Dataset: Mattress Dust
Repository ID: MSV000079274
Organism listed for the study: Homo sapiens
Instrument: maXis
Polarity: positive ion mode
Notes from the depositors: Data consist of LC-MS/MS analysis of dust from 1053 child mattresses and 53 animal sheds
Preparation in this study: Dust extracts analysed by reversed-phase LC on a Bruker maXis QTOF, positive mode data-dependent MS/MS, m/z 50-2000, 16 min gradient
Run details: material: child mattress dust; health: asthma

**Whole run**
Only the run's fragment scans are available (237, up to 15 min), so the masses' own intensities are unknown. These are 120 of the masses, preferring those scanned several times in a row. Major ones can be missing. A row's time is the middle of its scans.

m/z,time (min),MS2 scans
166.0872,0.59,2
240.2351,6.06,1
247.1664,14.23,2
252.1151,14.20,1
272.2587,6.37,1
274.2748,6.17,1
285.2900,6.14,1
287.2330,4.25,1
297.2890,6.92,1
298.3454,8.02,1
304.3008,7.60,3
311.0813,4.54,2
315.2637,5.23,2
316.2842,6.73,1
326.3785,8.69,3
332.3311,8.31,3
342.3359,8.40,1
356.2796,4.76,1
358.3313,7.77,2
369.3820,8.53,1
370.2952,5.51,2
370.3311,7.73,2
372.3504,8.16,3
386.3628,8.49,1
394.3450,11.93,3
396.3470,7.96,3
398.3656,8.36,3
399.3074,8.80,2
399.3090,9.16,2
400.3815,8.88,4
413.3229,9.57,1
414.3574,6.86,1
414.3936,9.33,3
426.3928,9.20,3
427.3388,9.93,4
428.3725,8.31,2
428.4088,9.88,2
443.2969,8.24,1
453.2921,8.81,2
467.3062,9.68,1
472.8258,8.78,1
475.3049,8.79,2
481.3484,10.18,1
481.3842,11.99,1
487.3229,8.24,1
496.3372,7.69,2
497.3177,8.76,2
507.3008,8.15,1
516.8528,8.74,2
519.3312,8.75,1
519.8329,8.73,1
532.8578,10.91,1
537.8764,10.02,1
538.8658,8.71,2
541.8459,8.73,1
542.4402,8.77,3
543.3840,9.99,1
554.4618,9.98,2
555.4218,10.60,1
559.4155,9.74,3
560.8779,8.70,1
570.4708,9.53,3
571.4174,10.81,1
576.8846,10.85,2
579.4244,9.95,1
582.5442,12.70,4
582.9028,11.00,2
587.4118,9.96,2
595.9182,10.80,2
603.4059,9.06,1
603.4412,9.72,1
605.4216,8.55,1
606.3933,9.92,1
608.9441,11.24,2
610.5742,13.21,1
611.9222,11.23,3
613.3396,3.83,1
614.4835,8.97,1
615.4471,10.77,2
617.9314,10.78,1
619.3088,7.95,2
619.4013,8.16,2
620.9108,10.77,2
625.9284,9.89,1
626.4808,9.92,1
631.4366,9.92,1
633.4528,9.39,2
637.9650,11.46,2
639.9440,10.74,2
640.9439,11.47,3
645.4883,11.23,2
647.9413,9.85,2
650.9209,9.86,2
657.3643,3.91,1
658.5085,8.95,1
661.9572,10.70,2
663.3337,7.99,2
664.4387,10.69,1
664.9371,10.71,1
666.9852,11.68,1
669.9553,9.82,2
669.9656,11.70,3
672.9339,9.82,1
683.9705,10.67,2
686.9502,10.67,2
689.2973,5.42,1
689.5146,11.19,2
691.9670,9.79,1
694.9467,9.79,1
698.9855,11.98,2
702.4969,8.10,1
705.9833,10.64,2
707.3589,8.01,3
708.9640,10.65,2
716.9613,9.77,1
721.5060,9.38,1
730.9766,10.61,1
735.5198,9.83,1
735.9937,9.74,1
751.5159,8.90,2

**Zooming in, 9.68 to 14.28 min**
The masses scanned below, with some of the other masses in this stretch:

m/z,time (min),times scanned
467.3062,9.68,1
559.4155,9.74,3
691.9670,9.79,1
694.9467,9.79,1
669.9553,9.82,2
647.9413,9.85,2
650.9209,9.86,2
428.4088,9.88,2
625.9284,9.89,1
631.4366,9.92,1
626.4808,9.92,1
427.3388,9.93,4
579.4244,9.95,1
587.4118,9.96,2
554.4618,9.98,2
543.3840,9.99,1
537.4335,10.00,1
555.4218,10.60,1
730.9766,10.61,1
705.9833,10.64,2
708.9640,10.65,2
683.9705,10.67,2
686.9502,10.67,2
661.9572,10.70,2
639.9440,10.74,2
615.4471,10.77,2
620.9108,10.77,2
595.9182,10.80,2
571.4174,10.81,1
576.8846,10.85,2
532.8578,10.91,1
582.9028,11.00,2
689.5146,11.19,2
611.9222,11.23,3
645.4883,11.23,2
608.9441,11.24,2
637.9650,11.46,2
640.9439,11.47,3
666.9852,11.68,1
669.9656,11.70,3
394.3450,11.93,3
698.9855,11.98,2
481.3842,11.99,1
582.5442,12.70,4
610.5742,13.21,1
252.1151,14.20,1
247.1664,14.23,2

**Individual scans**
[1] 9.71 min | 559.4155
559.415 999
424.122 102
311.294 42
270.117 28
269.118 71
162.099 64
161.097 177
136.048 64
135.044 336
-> Best ion formula, uncertain: C29H60NaO8+. A better scan would help confirm this.
Peak formulas, by exact mass:
- 135.044 = C8H7O2+
- 161.097 = C11H13O+
- 311.294 = C20H39O2+
- 559.415 = C29H60NaO8+ precursor
Possible structures for C29H60O8 [M+Na]+ (probability):
- CCCCCCCCCCCCCOCCOCCOCCOCCOCCOCCOCCOCC, p=0.22
- CCCCCCCCCCCCCCCOCCOCCOCCOCCOCCOCCOCCO, p=0.12
- CCCCCCCCCCCCOCC(C)OCC(C)OCC(C)OCCOCCOCCOCCO, p=0.04
- CC(C)CCCC(C)CCCC(C)CCOCCOCCOCCOCCOCCOCCOCCO, p=0.03
- none of these, p=0.59

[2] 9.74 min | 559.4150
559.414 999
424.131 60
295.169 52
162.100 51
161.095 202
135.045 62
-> Ion C29H60NaO8+, likely [M+Na]+ of C29H60O8; structure open. A better scan would help confirm this.
Peak formulas, by exact mass:
- 135.045 = C8H7O2+
- 559.414 = C29H60NaO8+ precursor
Possible structures for C29H60O8 [M+Na]+ (probability):
- CCCCCCCCCCCCCOCCOCCOCCOCCOCCOCCOCCOCC, p=0.22
- CCCCCCCCCCCCCCCOCCOCCOCCOCCOCCOCCOCCO, p=0.12
- CCCCCCCCCCCCOCC(C)OCC(C)OCC(C)OCCOCCOCCOCCO, p=0.04
- CC(C)CCCC(C)CCCC(C)CCOCCOCCOCCOCCOCCOCCOCCO, p=0.03
- none of these, p=0.59

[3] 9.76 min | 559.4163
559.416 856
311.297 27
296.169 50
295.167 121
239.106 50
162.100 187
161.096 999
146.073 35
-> Ion C29H60NaO8+, likely [M+Na]+ of C29H60O8; structure open. A better scan would help confirm this.
Peak formulas, by exact mass:
- 161.096 = C11H13O+
- 559.416 = C29H60NaO8+ precursor
Possible structures for C29H60O8 [M+Na]+ (probability):
- CCCCCCCCCCCCCOCCOCCOCCOCCOCCOCCOCCOCC, p=0.25
- CCCCCCCCCCCCCCCOCCOCCOCCOCCOCCOCCOCCO, p=0.13
- CCCCCCCCCCCCOCC(C)OCC(C)OCC(C)OCCOCCOCCOCCO, p=0.05
- CC(C)CCCC(C)CCCC(C)CCOCCOCCOCCOCCOCCOCCOCCO, p=0.03
- none of these, p=0.54

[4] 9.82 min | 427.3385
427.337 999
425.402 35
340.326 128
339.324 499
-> [M+Na]+ of C23H48O5; a weak lead is 2-[2-[2-(2-pentadecoxyethoxy)ethoxy]ethoxy]ethanol, CCCCCCCCCCCCCCCOCCOCCOCCOCCO or something close to it. This ion alone may not settle the call.
Peak formulas, by exact mass:
- 339.324 = C22H43O2+
- 427.337 = C23H48NaO5+ precursor

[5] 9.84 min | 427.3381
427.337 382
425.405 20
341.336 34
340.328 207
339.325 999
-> [M+Na]+ of C23H48O5; a weak lead is 2-[2-[2-(2-pentadecoxyethoxy)ethoxy]ethoxy]ethanol, CCCCCCCCCCCCCCCOCCOCCOCCOCCO or something close to it. This ion alone may not settle the call.
Peak formulas, by exact mass:
- 339.325 = C22H43O2+
- 427.337 = C23H48NaO5+ precursor

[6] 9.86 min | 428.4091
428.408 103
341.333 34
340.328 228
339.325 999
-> Ion C26H54NO3+, likely [M]+ of C26H54NO3; structure open.
Peak formulas, by exact mass:
- 339.325 = C22H43O2+
- 428.408 = C26H54NO3+ precursor
Possible structures for C26H54NO3 [M]+ (probability):
- CCCCCCCCCCCCCCCCCCCC(=O)OCC[N+](C)(C)CCO (in silico), p=0.17
- none of these, p=0.83

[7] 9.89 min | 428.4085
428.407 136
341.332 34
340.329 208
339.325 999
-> Ion C26H54NO3+, likely [M]+ of C26H54NO3; structure open.
Peak formulas, by exact mass:
- 339.325 = C22H43O2+
- 428.407 = C26H54NO3+ precursor
Possible structures for C26H54NO3 [M]+ (probability):
- CCCCCCCCCCCCCCCCCCCC(=O)OCC[N+](C)(C)CCO (in silico), p=0.17
- none of these, p=0.83

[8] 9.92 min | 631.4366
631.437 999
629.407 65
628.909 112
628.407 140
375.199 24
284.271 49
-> Ion formula C32H64NaO10+; adduct and structure open. This ion alone may not settle the call.

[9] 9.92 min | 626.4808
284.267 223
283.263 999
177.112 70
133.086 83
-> [M+NH4]+ of C32H64O10; probably CCCCCCCCCCCCCCCC(=O)OCCOCCOCCOCCOCCOCCOCCOCCO or a near isomer. Class: Fatty Acyls.
Peak formulas, by exact mass:
- 177.112 = C8H17O4+
- 283.263 = C18H35O2+

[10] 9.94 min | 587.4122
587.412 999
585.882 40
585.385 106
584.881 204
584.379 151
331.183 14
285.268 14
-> Ion formula C30H60NaO9+; adduct and structure open. This ion alone may not settle the call.

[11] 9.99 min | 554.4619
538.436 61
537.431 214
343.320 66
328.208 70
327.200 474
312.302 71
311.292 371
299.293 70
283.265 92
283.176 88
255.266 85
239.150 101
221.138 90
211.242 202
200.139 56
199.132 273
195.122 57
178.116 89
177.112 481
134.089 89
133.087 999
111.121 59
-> [M+NH4]+ of C29H60O8; a weak lead is CCCCCCCCCCCCCCCOCCOCCOCCOCCOCCOCCOCCO or something close to it. Class: Organooxygen compounds.
Peak formulas, by exact mass:
- 195.122 = C8H19O5+
- 199.132 = C11H19O3+
- 211.242 = C15H31+
- 239.150 = C10H23O6+
- 255.266 = C17H35O+
- 283.176 = C12H27O7+
- 283.265 = C18H35O2+
- 299.293 = C19H39O2+
- 327.200 = C14H31O8+
- 537.431 = C29H61O8+

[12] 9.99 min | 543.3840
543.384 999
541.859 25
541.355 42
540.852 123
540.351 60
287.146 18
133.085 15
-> Best ion formula, uncertain: C28H56NaO8+. This ion alone may not settle the call.

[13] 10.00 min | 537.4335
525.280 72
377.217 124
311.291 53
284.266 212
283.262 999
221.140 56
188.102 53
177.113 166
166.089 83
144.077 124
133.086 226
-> Appears at about the same time as scan 11, and together they fit one molecule, C29H60O8, as [M+NH4]+ there and [M+H]+ here. The ion is then C29H61O8+.
Peak formulas, by exact mass:
- 283.262 = C18H35O2+
Possible structures for C29H60O8 [M+H]+ (probability):
- CCCCCCCCCCCCCCCOCCOCCOCCOCCOCCOCCOCCO, p=0.28
- CCCCCCCCCCCCCOCC(C)OCC(C)OCCOCCOCCOCCOCCO, p=0.03
- none of these, p=0.69

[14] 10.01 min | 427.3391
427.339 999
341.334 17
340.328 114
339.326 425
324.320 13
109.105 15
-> [M+Na]+ of C23H48O5; a weak lead is 2-[2-[2-(2-pentadecoxyethoxy)ethoxy]ethoxy]ethanol, CCCCCCCCCCCCCCCOCCOCCOCCOCCO or something close to it. Class: Organooxygen compounds. This ion alone may not settle the call.
Peak formulas, by exact mass:
- 339.326 = C22H43O2+
- 427.339 = C23H48NaO5+ precursor

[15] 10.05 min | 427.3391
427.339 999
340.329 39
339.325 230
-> [M+Na]+ of C23H48O5; a weak lead is 2-[2-[2-(2-pentadecoxyethoxy)ethoxy]ethoxy]ethanol, CCCCCCCCCCCCCCCOCCOCCOCCOCCO or something close to it. Class: Organooxygen compounds. This ion alone may not settle the call.
Peak formulas, by exact mass:
- 339.325 = C22H43O2+
- 427.339 = C23H48NaO5+ precursor

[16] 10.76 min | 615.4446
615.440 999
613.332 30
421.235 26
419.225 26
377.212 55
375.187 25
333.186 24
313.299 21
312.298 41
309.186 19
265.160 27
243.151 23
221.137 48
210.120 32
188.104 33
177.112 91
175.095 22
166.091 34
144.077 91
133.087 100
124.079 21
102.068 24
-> [M+Na]+ of C32H64O9; a weak lead is CCCCCCCCCCCCCCCCCC(=O)OCCOCCOCCOCCOCCOCCOCCO or something close to it. Class: Fatty Acyls. This ion alone may not settle the call.
Peak formulas, by exact mass:
- 175.095 = C8H15O4+
- 265.160 = C19H21O+
- 377.212 = C16H34NaO8+
- 419.225 = C18H36NaO9+
- 615.440 = C32H64NaO9+ precursor

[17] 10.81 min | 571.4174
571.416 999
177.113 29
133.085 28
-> [M+Na]+ of C30H60O8; a weak lead is CCCCCCCCCCCCCCCCCC(=O)OCCOCCOCCOCCOCCOCCO or something close to it. Class: Fatty Acyls. This ion alone may not settle the call.

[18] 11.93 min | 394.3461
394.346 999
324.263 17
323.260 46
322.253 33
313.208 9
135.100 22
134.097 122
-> [M+H]+ of C28H43N, probably DODPA, CC(C)(C)CC(C)(C)c1ccc(Nc2ccc(C(C)(C)CC(C)(C)C)cc2)cc1. Class: Benzene and substituted derivatives.
Peak formulas, by exact mass:
- 134.097 = C9H12N+
- 322.253 = C23H32N+ from *C(C)(C)c1ccc(Nc2ccc(C(C)(C)CC(C)(C)C)cc2)cc1
- 394.346 = C28H44N+ precursor
Possible structures for C28H43N [M+H]+ (probability):
- DODPA, CC(C)(C)CC(C)(C)c1ccc(Nc2ccc(C(C)(C)CC(C)(C)C)cc2)cc1, p=0.71
- CCCCCC(C)(C)c1ccc(Nc2ccc(C(C)(C)CCCCC)cc2)cc1, p=0.12
- CCC(C)(C)C(C)(C)c1ccc(Nc2ccc(C(C)(C)C(C)(C)CC)cc2)cc1, p=0.04
- none of these, p=0.13

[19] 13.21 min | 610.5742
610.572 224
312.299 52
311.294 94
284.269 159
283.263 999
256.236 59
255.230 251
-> Best ion formula, uncertain: C38H76NO4+.
Peak formulas, by exact mass:
- 255.230 = C16H31O2+
- 283.263 = C18H35O2+
- 311.294 = C20H39O2+
- 610.572 = C38H76NO4+ precursor
Possible structures for C38H76NO4 [M]+ (probability):
- bis(2-hexadecanoyloxyethyl)-dimethylazanium, CCCCCCCCCCCCCCCC(=O)OCC[N+](C)(C)CCOC(=O)CCCCCCCCCCCCCCC, p=0.36
- none of these, p=0.64

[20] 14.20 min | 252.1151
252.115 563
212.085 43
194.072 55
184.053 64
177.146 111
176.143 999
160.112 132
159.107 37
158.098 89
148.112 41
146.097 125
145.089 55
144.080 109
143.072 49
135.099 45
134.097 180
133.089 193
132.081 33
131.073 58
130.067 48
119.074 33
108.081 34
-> Formula candidates: C14H19ClNO+ 0.30.

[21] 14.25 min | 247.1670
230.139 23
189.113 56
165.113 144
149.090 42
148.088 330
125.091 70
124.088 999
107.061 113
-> Best ion formula, uncertain: C12H19N6+.
Peak formulas, by exact mass:
- 107.061 = C6H7N2+
- 124.088 = C6H10N3+
- 148.088 = C8H10N3+
- 165.113 = C8H13N4+
- 189.113 = C10H13N4+

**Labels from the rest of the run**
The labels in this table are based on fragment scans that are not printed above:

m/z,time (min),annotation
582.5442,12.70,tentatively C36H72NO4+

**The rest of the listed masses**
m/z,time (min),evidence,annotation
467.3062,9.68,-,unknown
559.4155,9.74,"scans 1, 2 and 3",probably C29H60O8 [M+Na]+
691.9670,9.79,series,"likely an ethoxylated polymer, one of a series with steps of C2H4O"
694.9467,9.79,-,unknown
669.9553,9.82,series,"likely an ethoxylated polymer, one of a series with steps of C2H4O"
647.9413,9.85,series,"likely an ethoxylated polymer, one of a series with steps of C2H4O"
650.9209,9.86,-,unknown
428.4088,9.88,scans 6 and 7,probably C26H54NO3 [M]+
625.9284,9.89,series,"likely an ethoxylated polymer, one of a series with steps of C2H4O"
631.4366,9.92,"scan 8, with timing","probably [M+Na]+ of the molecule that gives 626.4808 (C32H64O10), usually a lab contaminant"
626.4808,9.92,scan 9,"likely CCCCCCCCCCCCCCCC(=O)OCCOCCOCCOCCOCCOCCOCCOCCO or an isomer, C32H64O10 [M+NH4]+, usually a lab contaminant"
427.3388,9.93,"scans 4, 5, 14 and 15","tentatively 2-[2-[2-(2-pentadecoxyethoxy)ethoxy]ethoxy]ethanol or an isomer, C23H48O5 [M+Na]+, usually a lab contaminant"
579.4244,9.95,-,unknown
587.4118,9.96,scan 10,probably C30H60NaO9+
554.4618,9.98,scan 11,"tentatively CCCCCCCCCCCCCCCOCCOCCOCCOCCOCCOCCOCCO or an isomer, C29H60O8 [M+NH4]+, usually a lab contaminant"
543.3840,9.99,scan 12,tentatively C28H56NaO8+
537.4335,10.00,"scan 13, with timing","probably [M+H]+ of the molecule that gives 554.4618 (tentatively CCCCCCCCCCCCCCCOCCOCCOCCOCCOCCOCCOCCO or an isomer), usually a lab contaminant"
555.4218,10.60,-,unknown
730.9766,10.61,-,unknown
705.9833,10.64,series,"likely an ethoxylated polymer, one of a series with steps of C2H4O"
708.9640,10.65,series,"likely an ethoxylated polymer, one of a series with steps of C2H4O"
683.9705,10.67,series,"likely an ethoxylated polymer, one of a series with steps of C2H4O"
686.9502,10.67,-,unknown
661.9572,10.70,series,"likely an ethoxylated polymer, one of a series with steps of C2H4O"
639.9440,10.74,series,"likely an ethoxylated polymer, one of a series with steps of C2H4O"
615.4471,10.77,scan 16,"tentatively CCCCCCCCCCCCCCCCCC(=O)OCCOCCOCCOCCOCCOCCOCCO or an isomer, C32H64O9 [M+Na]+, usually a lab contaminant"
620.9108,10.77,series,"likely an ethoxylated polymer, one of a series with steps of C2H4O"
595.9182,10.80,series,"likely an ethoxylated polymer, one of a series with steps of C2H4O"
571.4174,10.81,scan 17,"tentatively CCCCCCCCCCCCCCCCCC(=O)OCCOCCOCCOCCOCCOCCO or an isomer, C30H60O8 [M+Na]+, usually a lab contaminant"
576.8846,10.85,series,"likely an ethoxylated polymer, one of a series with steps of C2H4O"
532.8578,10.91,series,"likely an ethoxylated polymer, one of a series with steps of C2H4O"
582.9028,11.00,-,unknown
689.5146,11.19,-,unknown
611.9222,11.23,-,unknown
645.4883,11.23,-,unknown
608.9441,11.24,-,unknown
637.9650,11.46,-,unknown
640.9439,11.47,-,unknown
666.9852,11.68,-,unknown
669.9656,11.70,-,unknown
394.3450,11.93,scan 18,"likely DODPA, C28H43N [M+H]+, usually a lab contaminant"
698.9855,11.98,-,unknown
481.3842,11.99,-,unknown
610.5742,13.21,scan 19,tentatively C38H76NO4+
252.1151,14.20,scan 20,unknown
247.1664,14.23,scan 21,tentatively C12H19N6+

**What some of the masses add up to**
- At 9.92 min, 2 masses probably come from one molecule, likely CCCCCCCCCCCCCCCC(=O)OCCOCCOCCOCCOCCOCCOCCOCCO or an isomer (C32H64O10), usually a lab contaminant: 626.4808 [M+NH4]+ and 631.4366 [M+Na]+.
- At 9.98 min, 2 masses probably come from one molecule, tentatively CCCCCCCCCCCCCCCOCCOCCOCCOCCOCCOCCOCCO or an isomer (C29H60O8), usually a lab contaminant: 554.4618 [M+NH4]+ and 537.4335 [M+H]+.